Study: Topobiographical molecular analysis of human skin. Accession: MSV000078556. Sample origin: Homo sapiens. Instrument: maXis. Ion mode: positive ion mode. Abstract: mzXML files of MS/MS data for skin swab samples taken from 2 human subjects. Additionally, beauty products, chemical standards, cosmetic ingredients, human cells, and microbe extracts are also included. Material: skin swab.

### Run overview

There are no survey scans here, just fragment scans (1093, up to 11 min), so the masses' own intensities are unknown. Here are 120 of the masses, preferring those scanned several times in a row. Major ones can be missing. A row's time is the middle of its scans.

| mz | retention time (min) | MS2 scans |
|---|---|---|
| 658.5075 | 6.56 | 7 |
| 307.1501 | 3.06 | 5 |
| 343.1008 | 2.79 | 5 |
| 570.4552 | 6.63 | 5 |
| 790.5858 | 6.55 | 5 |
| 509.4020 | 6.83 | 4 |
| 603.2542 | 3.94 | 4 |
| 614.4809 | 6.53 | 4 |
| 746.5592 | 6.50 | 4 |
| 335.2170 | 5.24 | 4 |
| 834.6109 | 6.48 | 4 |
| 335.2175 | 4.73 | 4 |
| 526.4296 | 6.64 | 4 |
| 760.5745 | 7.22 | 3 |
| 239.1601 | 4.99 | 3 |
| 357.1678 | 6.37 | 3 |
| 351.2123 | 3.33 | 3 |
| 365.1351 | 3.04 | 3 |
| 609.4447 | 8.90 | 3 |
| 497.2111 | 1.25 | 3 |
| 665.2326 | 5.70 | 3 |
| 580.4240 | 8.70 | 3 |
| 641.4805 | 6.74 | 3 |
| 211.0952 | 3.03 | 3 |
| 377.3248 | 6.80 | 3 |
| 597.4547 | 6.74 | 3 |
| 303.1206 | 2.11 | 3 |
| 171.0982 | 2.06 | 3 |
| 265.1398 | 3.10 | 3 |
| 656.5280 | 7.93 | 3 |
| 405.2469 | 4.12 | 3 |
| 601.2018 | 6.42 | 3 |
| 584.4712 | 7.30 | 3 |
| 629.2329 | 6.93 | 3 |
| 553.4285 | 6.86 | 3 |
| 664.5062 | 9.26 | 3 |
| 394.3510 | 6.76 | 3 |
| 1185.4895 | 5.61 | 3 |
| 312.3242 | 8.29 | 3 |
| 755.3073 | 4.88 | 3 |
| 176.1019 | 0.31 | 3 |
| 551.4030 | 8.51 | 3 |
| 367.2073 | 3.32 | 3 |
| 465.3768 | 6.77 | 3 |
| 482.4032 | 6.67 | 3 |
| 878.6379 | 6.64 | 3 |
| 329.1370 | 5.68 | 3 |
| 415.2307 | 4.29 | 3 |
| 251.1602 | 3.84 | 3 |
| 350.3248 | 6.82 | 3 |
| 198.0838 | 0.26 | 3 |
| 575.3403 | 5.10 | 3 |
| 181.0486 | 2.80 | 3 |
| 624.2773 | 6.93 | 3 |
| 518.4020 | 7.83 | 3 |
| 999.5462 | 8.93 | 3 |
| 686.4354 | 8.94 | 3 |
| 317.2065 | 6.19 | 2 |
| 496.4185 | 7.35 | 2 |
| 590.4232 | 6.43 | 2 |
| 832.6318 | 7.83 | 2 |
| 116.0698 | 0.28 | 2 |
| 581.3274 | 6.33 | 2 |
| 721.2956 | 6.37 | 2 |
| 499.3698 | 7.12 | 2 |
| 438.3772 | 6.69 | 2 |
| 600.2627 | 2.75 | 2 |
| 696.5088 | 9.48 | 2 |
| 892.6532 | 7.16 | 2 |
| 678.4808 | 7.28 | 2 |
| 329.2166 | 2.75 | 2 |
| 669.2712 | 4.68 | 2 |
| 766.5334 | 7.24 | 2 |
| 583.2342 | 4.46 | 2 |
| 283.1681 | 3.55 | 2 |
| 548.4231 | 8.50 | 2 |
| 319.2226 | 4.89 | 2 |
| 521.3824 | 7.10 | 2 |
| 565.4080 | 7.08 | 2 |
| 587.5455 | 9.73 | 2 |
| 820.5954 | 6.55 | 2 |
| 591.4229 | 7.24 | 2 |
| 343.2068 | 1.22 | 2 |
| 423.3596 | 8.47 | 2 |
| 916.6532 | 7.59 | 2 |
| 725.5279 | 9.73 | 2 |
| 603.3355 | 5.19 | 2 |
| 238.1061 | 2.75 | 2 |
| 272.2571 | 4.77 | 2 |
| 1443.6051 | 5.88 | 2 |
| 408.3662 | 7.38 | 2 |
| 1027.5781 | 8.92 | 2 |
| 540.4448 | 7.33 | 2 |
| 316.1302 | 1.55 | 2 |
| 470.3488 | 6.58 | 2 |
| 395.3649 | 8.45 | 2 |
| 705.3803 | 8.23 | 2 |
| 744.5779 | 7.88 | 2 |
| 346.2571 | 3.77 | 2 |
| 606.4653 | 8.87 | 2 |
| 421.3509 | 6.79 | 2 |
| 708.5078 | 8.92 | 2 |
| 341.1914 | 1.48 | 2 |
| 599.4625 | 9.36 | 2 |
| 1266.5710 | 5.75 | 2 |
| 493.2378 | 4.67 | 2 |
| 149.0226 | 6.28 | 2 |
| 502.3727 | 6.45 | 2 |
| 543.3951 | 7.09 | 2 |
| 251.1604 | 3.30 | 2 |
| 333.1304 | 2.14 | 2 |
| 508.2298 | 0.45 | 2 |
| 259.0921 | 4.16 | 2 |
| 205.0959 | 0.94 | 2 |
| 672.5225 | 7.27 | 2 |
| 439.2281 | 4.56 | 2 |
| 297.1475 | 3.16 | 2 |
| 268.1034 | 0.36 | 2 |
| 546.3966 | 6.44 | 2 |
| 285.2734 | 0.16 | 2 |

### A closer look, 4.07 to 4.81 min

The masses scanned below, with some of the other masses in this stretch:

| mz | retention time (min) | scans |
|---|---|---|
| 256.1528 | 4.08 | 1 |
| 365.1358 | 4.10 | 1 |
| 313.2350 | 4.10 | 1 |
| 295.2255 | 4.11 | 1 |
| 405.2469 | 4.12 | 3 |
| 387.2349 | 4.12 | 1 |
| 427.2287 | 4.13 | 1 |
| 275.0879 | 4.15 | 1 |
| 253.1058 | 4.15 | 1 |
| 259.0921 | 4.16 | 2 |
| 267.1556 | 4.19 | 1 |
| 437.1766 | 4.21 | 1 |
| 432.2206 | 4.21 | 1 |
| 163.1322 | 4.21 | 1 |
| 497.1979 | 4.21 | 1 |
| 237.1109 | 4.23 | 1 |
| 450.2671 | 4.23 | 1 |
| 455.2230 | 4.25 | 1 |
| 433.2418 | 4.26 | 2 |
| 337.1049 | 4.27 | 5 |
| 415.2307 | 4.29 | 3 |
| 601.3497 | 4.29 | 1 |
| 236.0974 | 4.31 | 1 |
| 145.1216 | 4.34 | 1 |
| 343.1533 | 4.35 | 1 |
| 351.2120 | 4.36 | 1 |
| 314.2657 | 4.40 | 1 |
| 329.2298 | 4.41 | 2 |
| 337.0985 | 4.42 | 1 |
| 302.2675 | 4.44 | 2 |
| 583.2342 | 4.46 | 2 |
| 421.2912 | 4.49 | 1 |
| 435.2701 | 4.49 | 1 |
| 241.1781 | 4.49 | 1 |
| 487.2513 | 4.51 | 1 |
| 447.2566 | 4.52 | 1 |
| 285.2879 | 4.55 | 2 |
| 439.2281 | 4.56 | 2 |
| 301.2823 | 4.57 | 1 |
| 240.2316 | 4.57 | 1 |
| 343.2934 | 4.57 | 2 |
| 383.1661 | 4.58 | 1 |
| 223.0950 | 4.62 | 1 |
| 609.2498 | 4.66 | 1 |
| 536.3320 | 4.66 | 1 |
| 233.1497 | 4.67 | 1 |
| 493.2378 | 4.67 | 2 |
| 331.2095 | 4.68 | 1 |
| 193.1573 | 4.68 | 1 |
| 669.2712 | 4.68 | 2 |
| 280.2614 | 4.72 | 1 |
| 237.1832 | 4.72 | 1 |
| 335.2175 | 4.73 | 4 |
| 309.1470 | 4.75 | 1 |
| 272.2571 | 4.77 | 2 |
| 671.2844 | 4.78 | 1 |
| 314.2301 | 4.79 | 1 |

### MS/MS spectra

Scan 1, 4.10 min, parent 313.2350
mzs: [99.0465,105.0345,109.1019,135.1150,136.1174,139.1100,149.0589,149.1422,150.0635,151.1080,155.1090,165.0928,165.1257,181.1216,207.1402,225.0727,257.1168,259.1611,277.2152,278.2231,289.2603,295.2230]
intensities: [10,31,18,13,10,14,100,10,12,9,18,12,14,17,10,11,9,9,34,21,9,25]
Best ion formula, uncertain: C18H33O4+. This scan alone may not settle the call.
Fragment ions:
  105.0345: C7H5O+
  109.1019: C8H13+
  135.1150: C10H15+ (C8H18O4 lost)
  139.1100: C9H15O+ (C9H18O3 lost)
  149.0589: C9H9O2+
  165.1257: C11H17O+ (C7H16O3 lost)
  181.1216: C11H17O2+ (C7H16O2 lost)
  277.2152: C18H29O2+ (2 H2O lost)
  295.2230: C18H31O3+ (H2O lost)

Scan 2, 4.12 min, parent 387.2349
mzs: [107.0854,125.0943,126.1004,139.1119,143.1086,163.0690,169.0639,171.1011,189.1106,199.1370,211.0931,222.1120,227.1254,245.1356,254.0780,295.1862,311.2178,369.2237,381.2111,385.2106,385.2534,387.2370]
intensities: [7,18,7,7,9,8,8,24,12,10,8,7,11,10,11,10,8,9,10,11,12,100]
Best ion formula, uncertain: C20H35O7+. Another ion of the same compound would help confirm this.
Fragment ions:
  107.0854: C8H11+
  125.0943: C8H13O+
  139.1119: C9H15O+
  169.0639: C12H9O+
  171.1011: C9H15O3+
  189.1106: C9H17O4+ (C11H18O3 lost)
  211.0931: C11H15O4+ (C9H20O3 lost)
  227.1254: C12H19O4+ (C8H16O3 lost)
  245.1356: C12H21O5+ (C8H14O2 lost)
  295.1862: C17H27O4+ (C3H8O3 lost)
  311.2178: C18H31O4+ (C2H4O3 lost)
  369.2237: C20H33O6+ (H2O lost)
  387.2370: C20H35O7+ (precursor)

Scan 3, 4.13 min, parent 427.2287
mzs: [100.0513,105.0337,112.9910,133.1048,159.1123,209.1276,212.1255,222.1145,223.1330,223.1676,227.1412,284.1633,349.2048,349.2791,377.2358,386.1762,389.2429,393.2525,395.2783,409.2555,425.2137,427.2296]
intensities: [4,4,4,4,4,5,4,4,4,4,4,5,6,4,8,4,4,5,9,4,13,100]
Best ion formula, uncertain: C21H34F2NaO5+. Another ion of the same compound would help confirm this.

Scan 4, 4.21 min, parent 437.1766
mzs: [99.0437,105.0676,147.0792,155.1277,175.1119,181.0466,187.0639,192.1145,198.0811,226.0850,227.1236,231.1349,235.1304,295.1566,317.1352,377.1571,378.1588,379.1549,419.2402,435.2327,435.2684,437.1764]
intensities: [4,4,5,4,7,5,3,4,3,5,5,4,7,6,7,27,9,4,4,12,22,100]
Best ion formula, uncertain: C20H30NaO9+. This scan alone may not settle the call.
Fragment ions:
  99.0437: C5H7O2+
  147.0792: C10H11O+
  175.1119: C12H15O+
  227.1236: C10H20NaO4+
  437.1764: C20H30NaO9+ (precursor)

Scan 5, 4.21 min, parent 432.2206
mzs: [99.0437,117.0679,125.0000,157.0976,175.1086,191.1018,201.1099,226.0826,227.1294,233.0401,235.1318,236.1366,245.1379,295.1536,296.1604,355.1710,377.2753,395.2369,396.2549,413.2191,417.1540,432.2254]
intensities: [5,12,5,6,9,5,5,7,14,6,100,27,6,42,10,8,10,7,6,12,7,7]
C20H34NO9+; most likely C20H30O9 as [M+NH4]+. No structure assigned. This scan alone may not settle the call.
Chance of each structure for C20H30O9 [M+NH4]+:
  0.10 C=C(CCOC(C)=O)CC1CC(OC(C)=O)C(OC(C)=O)C(CCOC(C)=O)O1
  0.90 something else
Fragment ions:
  99.0437: C5H7O2+
  117.0679: C9H9+
  201.1099: C10H17O4+
  235.1318: C14H19O3+ (C6H15NO6 lost)
  245.1379: C12H21O5+ (C8H13NO4 lost)
  295.1536: C16H23O5+ (C4H11NO4 lost)
  355.1710: C18H27O7+ (C2H7NO2 lost)
  432.2254: C20H34NO9+ (precursor)

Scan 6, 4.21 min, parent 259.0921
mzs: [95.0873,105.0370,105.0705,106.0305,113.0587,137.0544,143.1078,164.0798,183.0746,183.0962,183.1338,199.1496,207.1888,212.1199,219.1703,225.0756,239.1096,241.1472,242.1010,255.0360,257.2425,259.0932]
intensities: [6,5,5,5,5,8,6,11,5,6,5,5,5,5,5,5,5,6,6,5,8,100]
Composition C13H16NaO4+; not identified further. Another ion of the same compound would help confirm this.

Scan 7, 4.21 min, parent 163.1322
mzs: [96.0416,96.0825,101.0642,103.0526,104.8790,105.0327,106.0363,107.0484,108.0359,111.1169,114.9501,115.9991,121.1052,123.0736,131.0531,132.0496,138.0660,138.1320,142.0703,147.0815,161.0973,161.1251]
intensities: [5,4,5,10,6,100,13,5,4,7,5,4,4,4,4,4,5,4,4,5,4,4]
Best ion formula, uncertain: C8H19O3+. Another ion of the same compound would help confirm this. Much of the strong signal is not assigned to this ion.

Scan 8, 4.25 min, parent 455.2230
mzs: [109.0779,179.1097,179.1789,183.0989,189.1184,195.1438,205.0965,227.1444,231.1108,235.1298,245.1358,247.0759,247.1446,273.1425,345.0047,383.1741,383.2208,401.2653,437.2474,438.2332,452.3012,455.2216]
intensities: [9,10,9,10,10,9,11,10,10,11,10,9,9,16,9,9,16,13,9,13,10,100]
Composition C21H36NaO9+; not identified further. Another ion of the same compound would help confirm this.

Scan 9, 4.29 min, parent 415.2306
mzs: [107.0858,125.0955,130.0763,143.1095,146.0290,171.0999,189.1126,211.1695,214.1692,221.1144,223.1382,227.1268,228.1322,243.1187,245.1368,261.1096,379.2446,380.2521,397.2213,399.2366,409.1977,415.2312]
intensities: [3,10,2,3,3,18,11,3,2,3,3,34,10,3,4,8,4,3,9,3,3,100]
Best ion formula, uncertain: C21H35O8+.
Fragment ions:
  107.0858: C8H11+
  125.0955: C8H13O+
  171.0999: C9H15O3+
  189.1126: C9H17O4+
  211.1695: C13H23O2+
  221.1144: C13H17O3+ (C8H18O5 lost)
  227.1268: C12H19O4+ (C9H16O4 lost)
  243.1187: C12H19O5+ (C9H16O3 lost)
  245.1368: C12H21O5+ (C9H14O3 lost)
  397.2213: C21H33O7+ (H2O lost)
  415.2312: C21H35O8+ (precursor)

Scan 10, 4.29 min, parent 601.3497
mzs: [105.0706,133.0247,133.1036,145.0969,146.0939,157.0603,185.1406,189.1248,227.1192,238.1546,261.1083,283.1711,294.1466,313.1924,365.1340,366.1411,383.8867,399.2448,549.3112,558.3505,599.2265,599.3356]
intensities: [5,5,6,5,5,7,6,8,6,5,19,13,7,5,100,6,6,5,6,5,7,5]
Best ion formula, uncertain: C38H49O6+. This scan alone may not settle the call.
Fragment ions:
  105.0706: C8H9+
  189.1248: C13H17O+
  261.1083: C15H17O4+
  313.1924: C24H25+
  365.1340: C22H21O5+

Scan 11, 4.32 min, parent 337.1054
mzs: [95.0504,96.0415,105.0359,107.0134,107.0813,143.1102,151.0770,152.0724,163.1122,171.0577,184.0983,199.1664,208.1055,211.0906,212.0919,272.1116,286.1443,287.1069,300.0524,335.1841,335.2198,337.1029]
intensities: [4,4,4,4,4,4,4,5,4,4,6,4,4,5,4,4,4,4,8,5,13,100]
Best ion formula, uncertain: C18H18NaO5+. Another ion of the same compound would help confirm this.

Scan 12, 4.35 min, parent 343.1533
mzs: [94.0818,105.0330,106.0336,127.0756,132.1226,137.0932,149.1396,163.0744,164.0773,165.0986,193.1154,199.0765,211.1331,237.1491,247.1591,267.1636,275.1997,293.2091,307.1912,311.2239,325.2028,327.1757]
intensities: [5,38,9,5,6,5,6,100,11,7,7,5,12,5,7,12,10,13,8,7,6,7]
[M+H]+ of C20H22O5; probably Di(propylene glycol) dibenzoate, CC(COCC(C)OC(=O)c1ccccc1)OC(=O)c1ccccc1 or a near isomer. Likely class: Benzene and substituted derivatives.
Chance of each structure for C20H22O5 [M+H]+:
  0.43 Di(propylene glycol) dibenzoate, CC(COCC(C)OC(=O)c1ccccc1)OC(=O)c1ccccc1
  0.13 2-(2-benzoyloxypropoxy)propyl benzoate, CC(COC(=O)c1ccccc1)OCC(C)OC(=O)c1ccccc1
  0.11 3-(3-benzoyloxypropoxy)propyl benzoate, O=C(OCCCOCCCOC(=O)c1ccccc1)c1ccccc1
  0.33 something else
Fragment ions:
  105.0330: C7H5O+
  127.0756: C7H11O2+
  163.0744: C10H11O2+ (C10H12O3 lost)
  199.0765: C13H11O2+ (C7H12O3 lost)
  211.1331: C12H19O3+ (C8H4O2 lost)

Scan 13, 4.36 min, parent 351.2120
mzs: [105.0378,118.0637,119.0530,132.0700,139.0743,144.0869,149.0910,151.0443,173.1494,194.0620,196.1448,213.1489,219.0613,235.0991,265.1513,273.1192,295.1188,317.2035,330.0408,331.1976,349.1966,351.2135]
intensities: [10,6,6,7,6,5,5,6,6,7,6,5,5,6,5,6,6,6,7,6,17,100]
Best ion formula, uncertain: C18H32NaO5+. Another ion of the same compound would help confirm this.

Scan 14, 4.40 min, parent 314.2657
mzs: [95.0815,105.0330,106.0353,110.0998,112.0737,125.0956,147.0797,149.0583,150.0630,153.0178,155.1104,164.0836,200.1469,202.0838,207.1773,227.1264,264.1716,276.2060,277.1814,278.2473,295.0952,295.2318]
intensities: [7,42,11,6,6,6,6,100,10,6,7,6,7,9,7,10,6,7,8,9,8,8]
Best ion formula, uncertain: C18H36NO3+. This scan alone may not settle the call.

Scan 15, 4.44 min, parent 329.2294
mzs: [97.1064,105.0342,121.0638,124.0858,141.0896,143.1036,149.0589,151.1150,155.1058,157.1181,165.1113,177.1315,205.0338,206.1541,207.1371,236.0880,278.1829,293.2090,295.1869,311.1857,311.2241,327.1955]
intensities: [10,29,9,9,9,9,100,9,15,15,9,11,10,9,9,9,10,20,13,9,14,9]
Best ion formula, uncertain: C18H33O5+. This scan alone may not settle the call.
Fragment ions:
  105.0342: C7H5O+
  121.0638: C8H9O+
  141.0896: C8H13O2+ (C10H20O3 lost)
  149.0589: C9H9O2+
  155.1058: C9H15O2+ (C9H18O3 lost)
  165.1113: C7H17O4+ (C11H16O lost)
  293.2090: C18H29O3+ (2 H2O lost)
  295.1869: C17H27O4+

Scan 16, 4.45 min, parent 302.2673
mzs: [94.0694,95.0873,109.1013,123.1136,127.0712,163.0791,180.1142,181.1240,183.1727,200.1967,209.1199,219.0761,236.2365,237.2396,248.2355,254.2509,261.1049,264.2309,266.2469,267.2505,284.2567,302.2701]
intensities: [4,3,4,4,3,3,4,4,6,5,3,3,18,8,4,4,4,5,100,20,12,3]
A weak lead: SPB 17:1;O3, C17H35NO3, [M+H]+.
Fragment ions:
  183.1727: C12H23O+ (C5H13NO2 lost)
  236.2365: C16H30N+
  266.2469: C17H32NO+ (2 H2O lost)
  284.2567: C17H34NO2+ (H2O lost)
  302.2701: C17H36NO3+ (precursor)

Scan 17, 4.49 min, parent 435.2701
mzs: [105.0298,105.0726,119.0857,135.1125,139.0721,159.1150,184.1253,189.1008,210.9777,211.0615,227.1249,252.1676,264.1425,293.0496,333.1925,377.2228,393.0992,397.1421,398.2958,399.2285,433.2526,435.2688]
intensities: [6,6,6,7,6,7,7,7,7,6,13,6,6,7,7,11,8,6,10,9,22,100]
Best ion formula, uncertain: C23H40NaO6+. Another ion of the same compound would help confirm this.

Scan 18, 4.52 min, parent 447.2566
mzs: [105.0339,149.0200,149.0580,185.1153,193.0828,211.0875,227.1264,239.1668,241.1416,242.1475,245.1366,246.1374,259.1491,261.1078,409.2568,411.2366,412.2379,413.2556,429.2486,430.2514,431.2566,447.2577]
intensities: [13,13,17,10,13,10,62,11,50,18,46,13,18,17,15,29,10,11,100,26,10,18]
Best ion formula, uncertain: C22H39O9+.
Fragment ions:
  105.0339: C7H5O+
  149.0580: C9H9O2+
  185.1153: C10H17O3+
  193.0828: C11H13O3+
  227.1264: C12H19O4+
  241.1416: C13H21O4+
  245.1366: C12H21O5+
  411.2366: C22H35O7+ (2 H2O lost)
  429.2486: C22H37O8+ (H2O lost)
  447.2577: C22H39O9+ (precursor)

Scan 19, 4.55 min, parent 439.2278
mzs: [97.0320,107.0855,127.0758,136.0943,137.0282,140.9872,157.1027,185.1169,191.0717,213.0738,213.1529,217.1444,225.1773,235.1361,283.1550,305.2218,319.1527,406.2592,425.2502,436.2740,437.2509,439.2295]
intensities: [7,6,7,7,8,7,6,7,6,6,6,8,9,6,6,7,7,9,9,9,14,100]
Best ion formula, uncertain: C21H36NaO8+. Another ion of the same compound would help confirm this.

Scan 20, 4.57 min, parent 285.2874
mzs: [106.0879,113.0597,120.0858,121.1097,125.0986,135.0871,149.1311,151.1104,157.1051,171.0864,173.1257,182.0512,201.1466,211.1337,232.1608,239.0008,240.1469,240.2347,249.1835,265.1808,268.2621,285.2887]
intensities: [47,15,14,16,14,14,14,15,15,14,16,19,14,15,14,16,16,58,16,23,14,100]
Best ion formula, uncertain: C17H37N2O+. This scan alone may not settle the call. Much of the strong signal is not assigned to this ion.

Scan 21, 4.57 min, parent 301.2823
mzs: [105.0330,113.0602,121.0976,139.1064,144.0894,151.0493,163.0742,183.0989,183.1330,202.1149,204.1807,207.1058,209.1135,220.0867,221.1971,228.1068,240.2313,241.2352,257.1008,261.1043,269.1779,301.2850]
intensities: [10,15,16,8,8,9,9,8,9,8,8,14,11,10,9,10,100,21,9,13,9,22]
C17H37N2O2+; most likely C17H36N2O2 as [M+H]+. No structure assigned. This scan alone may not settle the call.
Chance of each structure for C17H36N2O2 [M+H]+:
  0.40 lauramidopropyl dimethylamine oxide, CCCCCCCCCCCC(=O)NCCC[N+](C)(C)[O-]
  0.60 something else
Fragment ions:
  113.0602: C6H9O2+
  121.0976: C4H13N2O2+ (C13H24 lost)
  240.2313: C15H30NO+ (C2H7NO lost)
  301.2850: C17H37N2O2+ (precursor)

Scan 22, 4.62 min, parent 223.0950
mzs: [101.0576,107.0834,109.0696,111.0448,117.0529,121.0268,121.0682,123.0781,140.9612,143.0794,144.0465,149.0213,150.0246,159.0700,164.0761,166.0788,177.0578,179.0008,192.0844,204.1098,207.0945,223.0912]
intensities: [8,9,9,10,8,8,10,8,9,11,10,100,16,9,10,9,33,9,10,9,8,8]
Best ion formula, uncertain: C12H15O4+.
Chance of each structure for C12H14O4 [M+H]+:
  0.35 Diethyl phthalate, CCOC(=O)c1ccccc1C(=O)OCC
  0.65 something else
Fragment ions:
  101.0576: C5H9O2+ (C7H6O2 lost)
  107.0834: C8H11+ (C4H4O4 lost)
  111.0448: C6H7O2+ (C6H8O2 lost)
  117.0529: C5H9O3+ (C7H6O lost)
  121.0268: C7H5O2+ (C5H10O2 lost)
  123.0781: C8H11O+ (C4H4O3 lost)
  149.0213: C8H5O3+ (C4H10O lost)

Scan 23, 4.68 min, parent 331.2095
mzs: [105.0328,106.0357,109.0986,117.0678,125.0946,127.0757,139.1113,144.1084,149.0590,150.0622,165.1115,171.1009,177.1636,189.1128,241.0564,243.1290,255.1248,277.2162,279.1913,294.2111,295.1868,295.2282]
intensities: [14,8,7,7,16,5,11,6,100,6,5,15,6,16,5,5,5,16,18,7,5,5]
Best ion formula, uncertain: C17H31O6+. This scan alone may not settle the call.
Fragment ions:
  105.0328: C7H5O+
  117.0678: C9H9+
  125.0946: C8H13O+
  127.0757: C7H11O2+
  139.1113: C9H15O+ (C8H16O5 lost)
  149.0590: C9H9O2+
  165.1115: C7H17O4+ (C10H14O2 lost)
  171.1009: C9H15O3+ (C8H16O3 lost)
  177.1636: C13H21+ (C4H10O6 lost)
  189.1128: C9H17O4+ (C8H14O2 lost)
  295.1868: C17H27O4+ (2 H2O lost)

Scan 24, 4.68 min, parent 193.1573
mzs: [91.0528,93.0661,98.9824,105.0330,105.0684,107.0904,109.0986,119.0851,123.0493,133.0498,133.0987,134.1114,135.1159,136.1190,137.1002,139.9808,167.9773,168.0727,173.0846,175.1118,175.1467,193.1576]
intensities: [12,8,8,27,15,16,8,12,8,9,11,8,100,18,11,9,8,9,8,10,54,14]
Best ion formula, uncertain: C13H21O+.
Chance of each structure for C13H20O [M+H]+:
  0.22 beta-ionone, CC(=O)C=CC1=C(C)CCCC1(C)C
  0.10 Ionone, CC(=O)C=CC1C(C)=CCCC1(C)C
  0.08 Cycloionone, CC1=CC=C2C(C)(C)CCCC2(C)O1
  0.60 something else
Fragment ions:
  91.0528: C7H7+ (C6H14O lost)
  105.0684: C8H9+ (C5H12O lost)
  119.0851: C9H11+ (C4H10O lost)
  133.0987: C10H13+ (C3H8O lost)
  135.1159: C10H15+ (C3H6O lost)
  175.1467: C13H19+ (H2O lost)
  193.1576: C13H21O+ (precursor)

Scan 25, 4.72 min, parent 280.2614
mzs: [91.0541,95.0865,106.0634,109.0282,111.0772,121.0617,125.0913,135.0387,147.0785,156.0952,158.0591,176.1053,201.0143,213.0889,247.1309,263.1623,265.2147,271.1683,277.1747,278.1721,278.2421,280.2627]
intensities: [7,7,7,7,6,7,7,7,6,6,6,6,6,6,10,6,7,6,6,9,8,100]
Best ion formula, uncertain: C18H34NO+. This scan alone may not settle the call.

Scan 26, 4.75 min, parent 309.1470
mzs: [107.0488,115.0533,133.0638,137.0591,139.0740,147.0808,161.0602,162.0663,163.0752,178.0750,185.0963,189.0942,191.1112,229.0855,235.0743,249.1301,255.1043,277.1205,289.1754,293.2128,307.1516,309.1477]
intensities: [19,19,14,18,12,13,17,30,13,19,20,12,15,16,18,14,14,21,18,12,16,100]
Best ion formula, uncertain: C20H21O3+. This scan alone may not settle the call.
Fragment ions:
  107.0488: C7H7O+
  115.0533: C9H7+ (C11H14O3 lost)
  133.0638: C9H9O+ (C11H12O2 lost)
  137.0591: C8H9O2+ (C12H12O lost)
  139.0740: C8H11O2+ (C12H10O lost)
  147.0808: C10H11O+ (C10H10O2 lost)
  161.0602: C10H9O2+ (C10H12O lost)
  163.0752: C10H11O2+ (C10H10O lost)
  185.0963: C13H13O+ (C7H8O2 lost)
  229.0855: C14H13O3+ (C6H8 lost)
  235.0743: C16H11O2+ (C4H10O lost)
  277.1205: C19H17O2+ (CH4O lost)
  309.1477: C20H21O3+ (precursor)

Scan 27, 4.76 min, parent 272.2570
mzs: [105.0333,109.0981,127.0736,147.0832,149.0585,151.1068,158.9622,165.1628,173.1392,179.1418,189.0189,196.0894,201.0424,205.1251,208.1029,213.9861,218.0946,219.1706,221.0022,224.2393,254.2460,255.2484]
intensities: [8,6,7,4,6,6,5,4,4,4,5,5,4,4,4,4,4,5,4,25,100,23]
Best ion formula, uncertain: C16H34NO2+.
Fragment ions:
  127.0736: C7H11O2+
  254.2460: C16H32NO+ (H2O lost)

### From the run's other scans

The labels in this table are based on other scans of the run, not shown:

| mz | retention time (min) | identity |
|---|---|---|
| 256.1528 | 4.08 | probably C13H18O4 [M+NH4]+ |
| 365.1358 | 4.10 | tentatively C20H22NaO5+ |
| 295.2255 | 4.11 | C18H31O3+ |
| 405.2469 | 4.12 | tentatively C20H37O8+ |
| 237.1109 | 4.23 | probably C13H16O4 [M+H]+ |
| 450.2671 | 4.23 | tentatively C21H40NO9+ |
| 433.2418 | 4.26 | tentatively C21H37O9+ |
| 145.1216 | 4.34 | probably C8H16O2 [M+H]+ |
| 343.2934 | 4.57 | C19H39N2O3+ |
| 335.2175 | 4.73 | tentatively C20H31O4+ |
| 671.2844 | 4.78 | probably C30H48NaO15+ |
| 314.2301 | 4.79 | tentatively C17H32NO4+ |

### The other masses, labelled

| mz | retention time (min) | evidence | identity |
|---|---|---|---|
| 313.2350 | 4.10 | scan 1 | tentatively C18H33O4+ |
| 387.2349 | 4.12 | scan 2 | tentatively C20H35O7+ |
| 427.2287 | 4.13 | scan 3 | tentatively C21H34F2NaO5+ |
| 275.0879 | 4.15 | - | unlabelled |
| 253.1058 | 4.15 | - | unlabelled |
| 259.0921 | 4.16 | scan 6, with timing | probably [M+Na]+ of the molecule that gives 237.1109 (C13H16O4) |
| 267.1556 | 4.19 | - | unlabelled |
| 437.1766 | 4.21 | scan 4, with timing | probably [M+Na]+ of the molecule that gives 432.2206 (C20H30O9) |
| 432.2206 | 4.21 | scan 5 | probably C20H30O9 [M+NH4]+ |
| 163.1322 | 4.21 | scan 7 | tentatively C8H19O3+ (the spectrum may be mixed) |
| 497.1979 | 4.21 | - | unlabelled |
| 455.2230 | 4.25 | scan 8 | probably C21H36NaO9+ |
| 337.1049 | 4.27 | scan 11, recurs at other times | tentatively C18H18NaO5+ (perhaps background, or a peak's tail) |
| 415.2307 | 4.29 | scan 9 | tentatively C21H35O8+ |
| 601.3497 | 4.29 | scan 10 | tentatively C38H49O6+ |
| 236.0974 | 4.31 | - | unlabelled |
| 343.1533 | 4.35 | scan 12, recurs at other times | likely Di(propylene glycol) dibenzoate or an isomer, C20H22O5 [M+H]+, usually a lab contaminant (perhaps background, or a peak's tail) |
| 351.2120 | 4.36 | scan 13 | tentatively C18H32NaO5+ |
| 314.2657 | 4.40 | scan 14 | tentatively C18H36NO3+ |
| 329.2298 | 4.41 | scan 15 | tentatively C18H33O5+ |
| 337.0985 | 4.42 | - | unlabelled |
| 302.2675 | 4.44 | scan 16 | tentatively SPB 17:1;O3, C17H35NO3 [M+H]+ |
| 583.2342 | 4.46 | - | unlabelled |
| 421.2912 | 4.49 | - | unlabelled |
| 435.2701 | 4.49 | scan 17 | tentatively C23H40NaO6+ |
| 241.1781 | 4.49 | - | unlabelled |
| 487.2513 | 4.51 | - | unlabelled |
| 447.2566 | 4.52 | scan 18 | tentatively C22H39O9+ |
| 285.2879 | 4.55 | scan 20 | tentatively C17H37N2O+ (the spectrum may be mixed) |
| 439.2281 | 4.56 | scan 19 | tentatively C21H36NaO8+ |
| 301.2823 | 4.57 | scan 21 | probably C17H36N2O2 [M+H]+ |
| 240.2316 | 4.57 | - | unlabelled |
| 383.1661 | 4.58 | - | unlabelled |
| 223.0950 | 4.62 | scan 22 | tentatively C12H15O4+ |
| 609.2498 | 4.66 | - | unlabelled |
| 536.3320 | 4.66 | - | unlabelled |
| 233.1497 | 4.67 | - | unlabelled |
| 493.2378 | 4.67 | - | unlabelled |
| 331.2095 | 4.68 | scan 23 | tentatively C17H31O6+ |
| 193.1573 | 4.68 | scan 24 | tentatively C13H21O+ |
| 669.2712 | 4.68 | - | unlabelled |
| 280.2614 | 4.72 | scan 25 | tentatively C18H34NO+ |
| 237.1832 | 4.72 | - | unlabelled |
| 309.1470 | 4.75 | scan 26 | tentatively C20H21O3+ |
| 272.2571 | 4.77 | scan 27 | tentatively C16H34NO2+ |

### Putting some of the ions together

- At 4.21 min, 2 masses probably come from one molecule, C20H30O9: 432.2206 [M+NH4]+ and 437.1766 [M+Na]+.
- At 4.23 min, 2 masses probably come from one molecule, C13H16O4: 237.1109 [M+H]+ and 259.0921 [M+Na]+.